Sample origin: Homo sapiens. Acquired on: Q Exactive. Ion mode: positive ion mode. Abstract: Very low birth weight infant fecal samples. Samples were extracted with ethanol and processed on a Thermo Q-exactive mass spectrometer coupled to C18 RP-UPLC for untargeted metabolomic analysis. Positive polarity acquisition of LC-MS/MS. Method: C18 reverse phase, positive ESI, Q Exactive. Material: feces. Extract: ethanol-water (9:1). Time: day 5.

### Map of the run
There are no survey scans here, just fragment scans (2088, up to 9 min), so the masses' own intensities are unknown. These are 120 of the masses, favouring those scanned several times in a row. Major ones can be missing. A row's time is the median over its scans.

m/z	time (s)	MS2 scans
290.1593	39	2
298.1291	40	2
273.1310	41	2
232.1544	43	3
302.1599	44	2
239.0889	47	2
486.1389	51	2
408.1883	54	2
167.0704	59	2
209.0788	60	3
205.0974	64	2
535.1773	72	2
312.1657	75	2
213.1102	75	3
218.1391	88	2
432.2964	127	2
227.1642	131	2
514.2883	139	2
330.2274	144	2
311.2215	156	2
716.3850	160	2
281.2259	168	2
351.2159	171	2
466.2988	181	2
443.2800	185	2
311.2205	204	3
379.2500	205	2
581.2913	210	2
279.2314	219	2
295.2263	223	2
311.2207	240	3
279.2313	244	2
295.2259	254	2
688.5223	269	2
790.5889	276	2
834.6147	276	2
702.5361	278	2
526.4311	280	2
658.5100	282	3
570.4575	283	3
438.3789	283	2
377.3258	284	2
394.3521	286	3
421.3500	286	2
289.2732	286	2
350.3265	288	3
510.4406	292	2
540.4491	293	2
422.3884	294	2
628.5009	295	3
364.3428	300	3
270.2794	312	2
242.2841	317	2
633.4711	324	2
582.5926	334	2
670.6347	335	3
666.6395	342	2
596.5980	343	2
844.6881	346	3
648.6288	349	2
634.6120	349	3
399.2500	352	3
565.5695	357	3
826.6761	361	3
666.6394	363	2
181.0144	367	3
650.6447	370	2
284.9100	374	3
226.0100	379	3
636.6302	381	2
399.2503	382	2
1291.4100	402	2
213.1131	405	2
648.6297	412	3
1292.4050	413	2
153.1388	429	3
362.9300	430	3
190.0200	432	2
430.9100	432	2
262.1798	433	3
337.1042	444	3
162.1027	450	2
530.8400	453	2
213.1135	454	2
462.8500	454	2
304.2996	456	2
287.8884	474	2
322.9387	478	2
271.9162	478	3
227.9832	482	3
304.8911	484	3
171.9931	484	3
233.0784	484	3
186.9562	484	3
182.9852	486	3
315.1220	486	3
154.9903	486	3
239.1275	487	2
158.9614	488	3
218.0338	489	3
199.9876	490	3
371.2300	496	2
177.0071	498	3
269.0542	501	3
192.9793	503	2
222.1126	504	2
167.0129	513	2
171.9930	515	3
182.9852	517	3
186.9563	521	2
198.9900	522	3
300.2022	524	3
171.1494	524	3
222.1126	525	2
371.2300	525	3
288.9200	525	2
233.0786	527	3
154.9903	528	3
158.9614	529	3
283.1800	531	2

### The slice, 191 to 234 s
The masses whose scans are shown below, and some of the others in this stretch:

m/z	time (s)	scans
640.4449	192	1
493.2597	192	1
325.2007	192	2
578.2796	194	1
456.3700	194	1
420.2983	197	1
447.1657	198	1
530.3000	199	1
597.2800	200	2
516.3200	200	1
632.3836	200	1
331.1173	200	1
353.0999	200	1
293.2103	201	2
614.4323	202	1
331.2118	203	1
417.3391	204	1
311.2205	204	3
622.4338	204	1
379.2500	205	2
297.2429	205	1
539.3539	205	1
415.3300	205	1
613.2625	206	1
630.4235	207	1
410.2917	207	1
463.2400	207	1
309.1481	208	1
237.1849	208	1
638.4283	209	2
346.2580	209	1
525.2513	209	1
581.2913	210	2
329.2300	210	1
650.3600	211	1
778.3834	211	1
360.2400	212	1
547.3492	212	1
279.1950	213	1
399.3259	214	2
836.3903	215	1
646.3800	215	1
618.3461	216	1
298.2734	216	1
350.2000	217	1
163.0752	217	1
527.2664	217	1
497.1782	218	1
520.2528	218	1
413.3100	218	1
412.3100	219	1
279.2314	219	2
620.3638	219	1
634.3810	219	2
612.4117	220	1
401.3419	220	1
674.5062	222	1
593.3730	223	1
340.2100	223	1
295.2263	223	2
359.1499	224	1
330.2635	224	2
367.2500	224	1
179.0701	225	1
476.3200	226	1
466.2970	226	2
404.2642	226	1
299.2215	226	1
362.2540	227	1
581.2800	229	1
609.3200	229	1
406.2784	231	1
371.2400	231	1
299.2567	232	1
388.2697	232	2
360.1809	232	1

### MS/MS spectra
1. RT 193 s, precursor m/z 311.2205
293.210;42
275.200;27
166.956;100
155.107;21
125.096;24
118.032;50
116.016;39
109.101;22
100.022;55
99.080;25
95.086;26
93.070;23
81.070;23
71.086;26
Ion formula probably C18H31O4+.
Peak formulas, by exact mass: 71.086 = C5H11+; 81.070 = C6H9+; 93.070 = C7H9+; 95.086 = C7H11+; 99.080 = C6H11O+; 109.101 = C8H13+; 125.096 = C8H13O+; 155.107 = C9H15O2+; 275.200 = C18H27O2+; 293.210 = C18H29O3+

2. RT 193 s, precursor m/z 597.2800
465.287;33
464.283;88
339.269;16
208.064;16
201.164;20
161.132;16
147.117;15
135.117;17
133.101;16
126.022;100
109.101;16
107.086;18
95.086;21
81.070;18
Small ions: 161.132 C12H17+, 147.117 C11H15+, 135.117 C10H15+, 133.101 C10H13+, 109.101 C8H13+, 107.086 C8H11+, 95.086 C7H11+, 81.070 C6H9+. No confident formula. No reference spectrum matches.

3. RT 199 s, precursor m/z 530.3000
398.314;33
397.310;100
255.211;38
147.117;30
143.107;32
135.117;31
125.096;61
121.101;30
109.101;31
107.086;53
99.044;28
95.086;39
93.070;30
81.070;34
Small ions: 147.117 C11H15+, 135.117 C10H15+, 121.101 C9H13+, 109.101 C8H13+, 107.086 C8H11+, 95.086 C7H11+, 93.070 C7H9+, 81.070 C6H9+. No confident formula. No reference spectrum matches.

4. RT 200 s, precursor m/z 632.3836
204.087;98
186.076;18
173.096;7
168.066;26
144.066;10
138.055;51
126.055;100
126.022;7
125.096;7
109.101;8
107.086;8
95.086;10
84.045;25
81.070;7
Ion formula probably C35H54NO9+.
Peak formulas, by exact mass: 81.070 = C6H9+; 84.045 = C4H6NO+; 95.086 = C7H11+; 107.086 = C8H11+; 109.101 = C8H13+; 125.096 = C8H13O+; 126.055 = C6H8NO2+; 138.055 = C7H8NO2+; 144.066 = C6H10NO3+; 168.066 = C8H10NO3+; 173.096 = C12H13O+; 186.076 = C8H12NO4+; 204.087 = C8H14NO5+

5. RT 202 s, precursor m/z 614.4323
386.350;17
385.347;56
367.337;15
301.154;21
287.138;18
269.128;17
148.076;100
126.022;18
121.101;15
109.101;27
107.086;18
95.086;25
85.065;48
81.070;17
Small ions: 121.101 C9H13+, 109.101 C8H13+, 107.086 C8H11+, 95.086 C7H11+, 81.070 C6H9+. No confident formula. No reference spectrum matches.

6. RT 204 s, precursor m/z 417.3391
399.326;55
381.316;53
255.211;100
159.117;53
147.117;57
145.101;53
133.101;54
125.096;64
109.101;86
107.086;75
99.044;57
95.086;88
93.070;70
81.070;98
Ion formula probably C27H45O3+.
Peak formulas, by exact mass: 81.070 = C6H9+; 93.070 = C7H9+; 95.086 = C7H11+; 99.044 = C5H7O2+; 107.086 = C8H11+; 109.101 = C8H13+; 125.096 = C8H13O+; 133.101 = C10H13+; 145.101 = C11H13+; 147.117 = C11H15+; 159.117 = C12H15+; 255.211 = C19H27+; 381.316 = C27H41O+; 399.326 = C27H43O2+
Possible structures for C27H44O3 [M+H]+ (probability): C=C(CO)CCC1OC2CC3C4CCC5CC(O)CCC5(C)C4CCC3(C)C2C1C, p=0.13; Secalciferol, C=C1CCC(O)CC1=CC=C1CCCC2(C)C1CCC2C(C)CCC(O)C(C)(C)O, p=0.09; epoxy-7alpha-hydroxycholesterol, CC(CCC1OC1(C)C)C1CCC2C3C(O)C=C4CC(O)CCC4(C)C3CCC12C, p=0.04; not listed, p=0.74

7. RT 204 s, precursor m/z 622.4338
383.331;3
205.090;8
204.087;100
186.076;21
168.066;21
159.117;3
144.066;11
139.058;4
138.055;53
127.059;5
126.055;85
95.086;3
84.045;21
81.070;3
Likely formula C35H59NO8 ([M+H]+, ion C35H60NO8+). Likely class: Steroids and steroid derivatives. This scan alone may not settle the call.
Peak formulas, by exact mass: 84.045 = C4H6NO+; 126.055 = C6H8NO2+; 138.055 = C7H8NO2+; 144.066 = C6H10NO3+; 168.066 = C8H10NO3+; 186.076 = C8H12NO4+; 204.087 = C8H14NO5+

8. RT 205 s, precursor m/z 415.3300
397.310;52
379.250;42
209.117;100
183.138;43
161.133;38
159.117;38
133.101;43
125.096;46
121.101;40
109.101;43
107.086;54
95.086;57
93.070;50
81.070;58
Small ions: 161.133 C12H17+, 159.117 C12H15+, 133.101 C10H13+, 121.101 C9H13+, 109.101 C8H13+, 107.086 C8H11+, 95.086 C7H11+, 93.070 C7H9+, 81.070 C6H9+. No confident formula. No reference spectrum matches.

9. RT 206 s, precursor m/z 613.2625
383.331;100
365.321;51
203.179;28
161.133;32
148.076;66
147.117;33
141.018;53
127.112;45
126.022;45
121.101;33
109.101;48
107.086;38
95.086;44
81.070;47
Small ions: 161.133 C12H17+, 147.117 C11H15+, 121.101 C9H13+, 109.101 C8H13+, 107.086 C8H11+, 95.086 C7H11+, 81.070 C6H9+. No confident formula. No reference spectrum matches.

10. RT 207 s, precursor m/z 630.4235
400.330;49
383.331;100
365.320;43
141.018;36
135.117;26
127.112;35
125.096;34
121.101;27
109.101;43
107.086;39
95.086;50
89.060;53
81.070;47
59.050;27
Ion formula probably C33H60NO10+.
Peak formulas, by exact mass: 59.050 = C3H7O+; 81.070 = C6H9+; 89.060 = C4H9O2+; 95.086 = C7H11+; 107.086 = C8H11+; 109.101 = C8H13+; 121.101 = C9H13+; 125.096 = C8H13O+; 127.112 = C8H15O+; 135.117 = C10H15+; 141.018 = C6H5O4+

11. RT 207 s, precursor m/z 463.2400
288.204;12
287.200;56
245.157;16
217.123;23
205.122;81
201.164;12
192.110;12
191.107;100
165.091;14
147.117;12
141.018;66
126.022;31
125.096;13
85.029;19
Small ions: 147.117 C11H15+, 85.029 C4H5O2+. No confident formula. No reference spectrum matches.

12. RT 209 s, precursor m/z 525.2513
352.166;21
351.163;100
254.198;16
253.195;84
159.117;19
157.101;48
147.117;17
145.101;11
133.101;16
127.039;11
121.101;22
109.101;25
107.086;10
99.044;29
Likely formula C27H40O8S ([M+H]+, ion C27H41O8S+).
Peak formulas, by exact mass: 99.044 = C5H7O2+; 107.086 = C8H11+; 109.101 = C8H13+; 121.101 = C9H13+; 127.039 = C6H7O3+; 133.101 = C10H13+; 145.101 = C11H13+; 147.117 = C11H15+; 157.101 = C12H13+; 159.117 = C12H15+; 253.195 = C19H25+; 351.163 = C19H27O4S+
Possible structures for C27H40O8S [M+H]+ (probability): CC1C2C(CC3C4CC=C5CC(OS(=O)(=O)O)CCC5(C)C4CCC32C)OC12CCC(C(=O)O)CO2 (in silico), p=0.11; CC1C2C(CC3C4CC=C5CC(OS(=O)(=O)O)CCC5(C)C4CCC32C)OC12CCC(C)(C(=O)O)O2 (in silico), p=0.03; not listed, p=0.86

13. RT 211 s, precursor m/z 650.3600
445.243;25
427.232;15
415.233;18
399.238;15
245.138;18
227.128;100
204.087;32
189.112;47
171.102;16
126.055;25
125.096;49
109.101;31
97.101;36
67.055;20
Small ions: 109.101 C8H13+, 97.101 C7H13+, 67.055 C5H7+. No confident formula. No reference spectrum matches.

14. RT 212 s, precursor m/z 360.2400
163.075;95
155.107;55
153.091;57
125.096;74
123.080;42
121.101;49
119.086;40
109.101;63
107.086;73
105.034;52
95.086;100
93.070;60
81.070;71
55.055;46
A weak lead: FA 18:3;O4, C18H30O6, [M+NH4]+.
Peak formulas, by exact mass: 55.055 = C4H7+; 81.070 = C6H9+; 93.070 = C7H9+; 95.086 = C7H11+; 105.034 = C7H5O+; 107.086 = C8H11+; 109.101 = C8H13+; 119.086 = C9H11+; 121.101 = C9H13+; 123.080 = C8H11O+; 125.096 = C8H13O+; 153.091 = C9H13O2+; 155.107 = C9H15O2+; 163.075 = C10H11O2+

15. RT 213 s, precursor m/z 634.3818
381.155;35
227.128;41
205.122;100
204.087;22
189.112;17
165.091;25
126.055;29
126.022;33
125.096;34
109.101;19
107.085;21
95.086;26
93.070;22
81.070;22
Ion formula probably C31H56NO12+. This scan alone may not settle the call.
Peak formulas, by exact mass: 81.070 = C6H9+; 93.070 = C7H9+; 95.086 = C7H11+; 107.085 = C8H11+; 109.101 = C8H13+; 125.096 = C8H13O+; 165.091 = C10H13O2+; 189.112 = C9H17O4+; 204.087 = C8H14NO5+; 205.122 = C13H17O2+; 227.128 = C12H19O4+

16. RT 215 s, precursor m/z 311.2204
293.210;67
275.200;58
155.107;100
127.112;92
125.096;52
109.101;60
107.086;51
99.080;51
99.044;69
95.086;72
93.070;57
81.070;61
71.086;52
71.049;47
Ion formula C18H31O4+; adduct and structure open.
Peak formulas, by exact mass: 71.049 = C4H7O+; 71.086 = C5H11+; 81.070 = C6H9+; 93.070 = C7H9+; 95.086 = C7H11+; 99.044 = C5H7O2+; 99.080 = C6H11O+; 107.086 = C8H11+; 109.101 = C8H13+; 125.096 = C8H13O+; 127.112 = C8H15O+; 155.107 = C9H15O2+; 275.200 = C18H27O2+; 293.210 = C18H29O3+

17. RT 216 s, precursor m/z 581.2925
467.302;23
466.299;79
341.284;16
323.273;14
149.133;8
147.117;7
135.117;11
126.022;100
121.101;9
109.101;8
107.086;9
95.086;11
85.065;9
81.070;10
[M+NH4]+ of C26H45NO8S2; best candidate, uncertain: taurolithocholate sulfate, CC(CCC(=O)NCCS(=O)(=O)O)C1CCC2C3CCC4CC(OS(=O)(=O)O)CCC4(C)C3CCC12C. Likely class: Steroids and steroid derivatives.
Peak formulas, by exact mass: 81.070 = C6H9+; 85.065 = C5H9O+; 95.086 = C7H11+; 107.086 = C8H11+; 109.101 = C8H13+; 121.101 = C9H13+; 126.022 = C2H8NO3S+; 135.117 = C10H15+; 147.117 = C11H15+; 149.133 = C11H17+; 323.273 = C24H35+; 341.284 = C24H37O+; 466.299 = C23H48NO4S2+
Possible structures for C26H45NO8S2 [M+NH4]+ (probability): taurolithocholate sulfate, CC(CCC(=O)NCCS(=O)(=O)O)C1CCC2C3CCC4CC(OS(=O)(=O)O)CCC4(C)C3CCC12C, p=0.65; not listed, p=0.35

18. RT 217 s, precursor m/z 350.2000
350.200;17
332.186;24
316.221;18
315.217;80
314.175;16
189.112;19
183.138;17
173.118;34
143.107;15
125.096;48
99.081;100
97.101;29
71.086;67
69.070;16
Ion formula probably C16H32NO5S+.
Peak formulas, by exact mass: 69.070 = C5H9+; 71.086 = C5H11+; 97.101 = C7H13+; 99.081 = C6H11O+; 125.096 = C8H13O+; 143.107 = C8H15O2+; 173.118 = C9H17O3+; 183.138 = C11H19O2+; 189.112 = C9H17O4+; 350.200 = precursor

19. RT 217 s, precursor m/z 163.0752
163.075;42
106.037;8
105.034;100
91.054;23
Ion formula C10H11O2+; adduct and structure open.
Peak formulas, by exact mass: 91.054 = C7H7+; 105.034 = C7H5O+; 163.075 = precursor
Possible structures for C10H10O2 [M+H]+ (probability): Benzoylacetone, CC(=O)CC(=O)c1ccccc1, p=0.48; Allyl benzoate, C=CCOC(=O)c1ccccc1, p=0.10; not listed, p=0.42

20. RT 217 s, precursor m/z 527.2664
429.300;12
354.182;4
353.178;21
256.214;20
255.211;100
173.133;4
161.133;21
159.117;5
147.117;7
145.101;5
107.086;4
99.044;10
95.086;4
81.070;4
Small ions: 161.133 C12H17+, 147.117 C11H15+. No confident formula. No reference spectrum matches.

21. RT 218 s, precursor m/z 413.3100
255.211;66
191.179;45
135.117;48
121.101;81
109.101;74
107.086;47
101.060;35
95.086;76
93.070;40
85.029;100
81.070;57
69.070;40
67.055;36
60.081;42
Small ions: 135.117 C10H15+, 121.101 C9H13+, 109.101 C8H13+, 107.086 C8H11+, 95.086 C7H11+, 93.070 C7H9+, 85.029 C4H5O2+, 81.070 C6H9+, 69.070 C5H9+, 67.055 C5H7+, 60.081 C3H10N+. Commonly read as 85.029 (the acylcarnitine marker), though other structures fit. No confident formula. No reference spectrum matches.

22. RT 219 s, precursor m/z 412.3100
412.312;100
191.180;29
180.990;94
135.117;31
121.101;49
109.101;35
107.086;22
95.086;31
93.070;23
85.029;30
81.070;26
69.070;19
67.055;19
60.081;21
Small ions: 135.117 C10H15+, 121.101 C9H13+, 109.101 C8H13+, 107.086 C8H11+, 95.086 C7H11+, 93.070 C7H9+, 85.029 C4H5O2+, 81.070 C6H9+, 69.070 C5H9+, 67.055 C5H7+, 60.081 C3H10N+. Commonly read as 85.029 (the acylcarnitine marker), though other structures fit. No confident formula. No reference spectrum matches.

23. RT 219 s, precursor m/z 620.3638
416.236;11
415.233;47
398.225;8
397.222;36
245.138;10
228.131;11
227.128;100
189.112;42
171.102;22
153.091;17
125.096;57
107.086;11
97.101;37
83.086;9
Ion formula probably C30H54NO12+.
Peak formulas, by exact mass: 83.086 = C6H11+; 97.101 = C7H13+; 107.086 = C8H11+; 125.096 = C8H13O+; 153.091 = C9H13O2+; 171.102 = C9H15O3+; 189.112 = C9H17O4+; 227.128 = C12H19O4+; 245.138 = C12H21O5+; 397.222 = C21H33O7+; 415.233 = C21H35O8+

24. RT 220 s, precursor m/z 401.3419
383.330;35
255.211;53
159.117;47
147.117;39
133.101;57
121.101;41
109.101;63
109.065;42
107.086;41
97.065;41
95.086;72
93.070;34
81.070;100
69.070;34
Ion formula C27H45O2+; adduct and structure open. Likely class: Steroids and steroid derivatives.
Peak formulas, by exact mass: 69.070 = C5H9+; 81.070 = C6H9+; 93.070 = C7H9+; 95.086 = C7H11+; 97.065 = C6H9O+; 107.086 = C8H11+; 109.065 = C7H9O+; 109.101 = C8H13+; 121.101 = C9H13+; 133.101 = C10H13+; 147.117 = C11H15+; 159.117 = C12H15+; 255.211 = C19H27+; 383.330 = C27H43O+

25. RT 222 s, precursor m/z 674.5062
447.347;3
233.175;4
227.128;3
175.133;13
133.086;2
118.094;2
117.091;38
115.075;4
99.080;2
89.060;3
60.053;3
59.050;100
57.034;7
PPG (11), CC(O)COC(C)COC(C)COC(C)COC(C)COC(C)COC(C)COC(C)COC(C)COC(C)COC(C)CO; C33H68O12, [M+NH4]+. No standard was run. Likely class: Organooxygen compounds.
Peak formulas, by exact mass: 57.034 = C3H5O+; 59.050 = C3H7O+; 115.075 = C6H11O2+; 117.091 = C6H13O2+; 175.133 = C9H19O3+; 233.175 = C12H25O4+
Possible structures for C33H68O12 [M+NH4]+ (probability): PPG (11), CC(O)COC(C)COC(C)COC(C)COC(C)COC(C)COC(C)COC(C)COC(C)COC(C)COC(C)CO, p=0.94; not listed, p=0.06

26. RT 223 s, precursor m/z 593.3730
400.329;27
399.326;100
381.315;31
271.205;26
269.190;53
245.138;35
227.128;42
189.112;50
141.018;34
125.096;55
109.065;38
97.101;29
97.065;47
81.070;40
Small ions: 97.101 C7H13+, 81.070 C6H9+. No confident formula. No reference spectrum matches.

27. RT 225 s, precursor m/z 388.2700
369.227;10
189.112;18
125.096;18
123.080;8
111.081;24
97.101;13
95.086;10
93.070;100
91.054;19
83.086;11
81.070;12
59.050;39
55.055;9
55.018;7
Likely formula C20H34O6 ([M+NH4]+, ion C20H38NO6+).
Peak formulas, by exact mass: 55.018 = C3H3O+; 55.055 = C4H7+; 59.050 = C3H7O+; 81.070 = C6H9+; 83.086 = C6H11+; 91.054 = C7H7+; 93.070 = C7H9+; 95.086 = C7H11+; 97.101 = C7H13+; 111.081 = C7H11O+; 123.080 = C8H11O+; 125.096 = C8H13O+; 189.112 = C9H17O4+

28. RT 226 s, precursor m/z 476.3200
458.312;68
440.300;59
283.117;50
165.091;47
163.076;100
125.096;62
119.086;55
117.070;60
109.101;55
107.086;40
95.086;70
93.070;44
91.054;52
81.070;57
Ion formula probably C24H46NO8+. This scan alone may not settle the call.
Peak formulas, by exact mass: 81.070 = C6H9+; 91.054 = C7H7+; 93.070 = C7H9+; 95.086 = C7H11+; 107.086 = C8H11+; 109.101 = C8H13+; 117.070 = C9H9+; 119.086 = C9H11+; 125.096 = C8H13O+; 163.076 = C10H11O2+; 165.091 = C10H13O2+; 440.300 = C24H42NO6+; 458.312 = C24H44NO7+

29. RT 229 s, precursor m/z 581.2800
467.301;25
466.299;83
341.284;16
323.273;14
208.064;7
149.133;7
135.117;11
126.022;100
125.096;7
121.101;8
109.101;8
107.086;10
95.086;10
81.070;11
Small ions: 149.133 C11H17+, 135.117 C10H15+, 121.101 C9H13+, 109.101 C8H13+, 107.086 C8H11+, 95.086 C7H11+, 81.070 C6H9+. No confident formula. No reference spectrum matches.

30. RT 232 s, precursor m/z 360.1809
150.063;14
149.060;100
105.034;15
Ion formula probably C20H26NO5+.
Peak formulas, by exact mass: 105.034 = C7H5O+; 149.060 = C9H9O2+

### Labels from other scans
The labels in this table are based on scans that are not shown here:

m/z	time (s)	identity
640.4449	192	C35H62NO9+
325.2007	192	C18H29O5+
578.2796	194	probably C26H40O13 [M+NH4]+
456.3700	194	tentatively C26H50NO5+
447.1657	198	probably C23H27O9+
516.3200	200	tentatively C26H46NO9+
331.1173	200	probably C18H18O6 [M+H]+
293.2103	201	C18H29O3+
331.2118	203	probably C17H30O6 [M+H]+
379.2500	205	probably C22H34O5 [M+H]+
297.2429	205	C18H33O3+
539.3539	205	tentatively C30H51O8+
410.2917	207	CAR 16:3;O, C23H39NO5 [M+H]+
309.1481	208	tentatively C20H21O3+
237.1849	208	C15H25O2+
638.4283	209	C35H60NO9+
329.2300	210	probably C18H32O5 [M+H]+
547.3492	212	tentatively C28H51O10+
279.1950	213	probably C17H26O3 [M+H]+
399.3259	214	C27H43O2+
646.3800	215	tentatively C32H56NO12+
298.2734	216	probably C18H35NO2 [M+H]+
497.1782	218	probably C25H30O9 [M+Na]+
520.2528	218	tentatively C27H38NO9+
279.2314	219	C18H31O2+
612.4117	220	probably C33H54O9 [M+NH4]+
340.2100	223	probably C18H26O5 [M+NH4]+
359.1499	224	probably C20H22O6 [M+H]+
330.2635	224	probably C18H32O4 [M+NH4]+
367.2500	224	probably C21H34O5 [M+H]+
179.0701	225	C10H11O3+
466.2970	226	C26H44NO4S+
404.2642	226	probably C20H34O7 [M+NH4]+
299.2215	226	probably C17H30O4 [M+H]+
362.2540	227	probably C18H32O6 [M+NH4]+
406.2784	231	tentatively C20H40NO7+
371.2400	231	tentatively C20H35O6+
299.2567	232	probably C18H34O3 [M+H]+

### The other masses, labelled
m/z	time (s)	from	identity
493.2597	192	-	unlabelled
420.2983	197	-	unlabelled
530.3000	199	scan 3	unlabelled
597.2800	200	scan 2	unlabelled
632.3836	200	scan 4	tentatively C35H54NO9+
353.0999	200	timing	probably [M+Na]+ of the molecule that gives 331.1173 (C18H18O6)
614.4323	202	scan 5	unlabelled
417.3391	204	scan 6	tentatively C27H45O3+
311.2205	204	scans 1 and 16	tentatively C18H31O4+
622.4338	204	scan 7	probably C35H59NO8 [M+H]+
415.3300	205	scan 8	unlabelled
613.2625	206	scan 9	unlabelled
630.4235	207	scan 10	tentatively C33H60NO10+
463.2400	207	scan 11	unlabelled
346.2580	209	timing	probably [M+NH4]+ of the molecule that gives 329.2300 (C18H32O5)
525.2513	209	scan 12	probably C27H40O8S [M+H]+
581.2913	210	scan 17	tentatively taurolithocholate sulfate, C26H45NO8S2 [M+NH4]+
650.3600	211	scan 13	unlabelled
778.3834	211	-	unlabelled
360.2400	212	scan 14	tentatively FA 18:3;O4, C18H30O6 [M+NH4]+
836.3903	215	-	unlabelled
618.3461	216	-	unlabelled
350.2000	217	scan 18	tentatively C16H32NO5S+
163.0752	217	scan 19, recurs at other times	C10H11O2+ (perhaps background, or a peak's tail)
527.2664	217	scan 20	unlabelled
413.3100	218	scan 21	unlabelled
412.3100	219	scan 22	unlabelled
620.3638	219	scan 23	tentatively C30H54NO12+
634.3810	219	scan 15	tentatively C31H56NO12+
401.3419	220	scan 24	C27H45O2+
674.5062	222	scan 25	PPG (11), C33H68O12 [M+NH4]+, usually a lab contaminant
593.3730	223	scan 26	unlabelled
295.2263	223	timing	probably [M+H-H2O]+ of the molecule that gives 330.2635 (C18H32O4)
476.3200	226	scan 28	tentatively C24H46NO8+
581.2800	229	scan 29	unlabelled
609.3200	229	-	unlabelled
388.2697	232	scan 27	probably C20H34O6 [M+NH4]+
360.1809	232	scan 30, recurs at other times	tentatively C20H26NO5+ (perhaps background, or a peak's tail)

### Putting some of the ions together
- At 200 s, 2 masses probably come from one molecule, C18H18O6: 331.1173 [M+H]+ and 353.0999 [M+Na]+.
- At 210 s, 2 masses probably come from one molecule, C18H32O5: 329.2300 [M+H]+ and 346.2580 [M+NH4]+.
- At 224 s, 2 masses probably come from one molecule, C18H32O4: 330.2635 [M+NH4]+ and 295.2263 [M+H-H2O]+.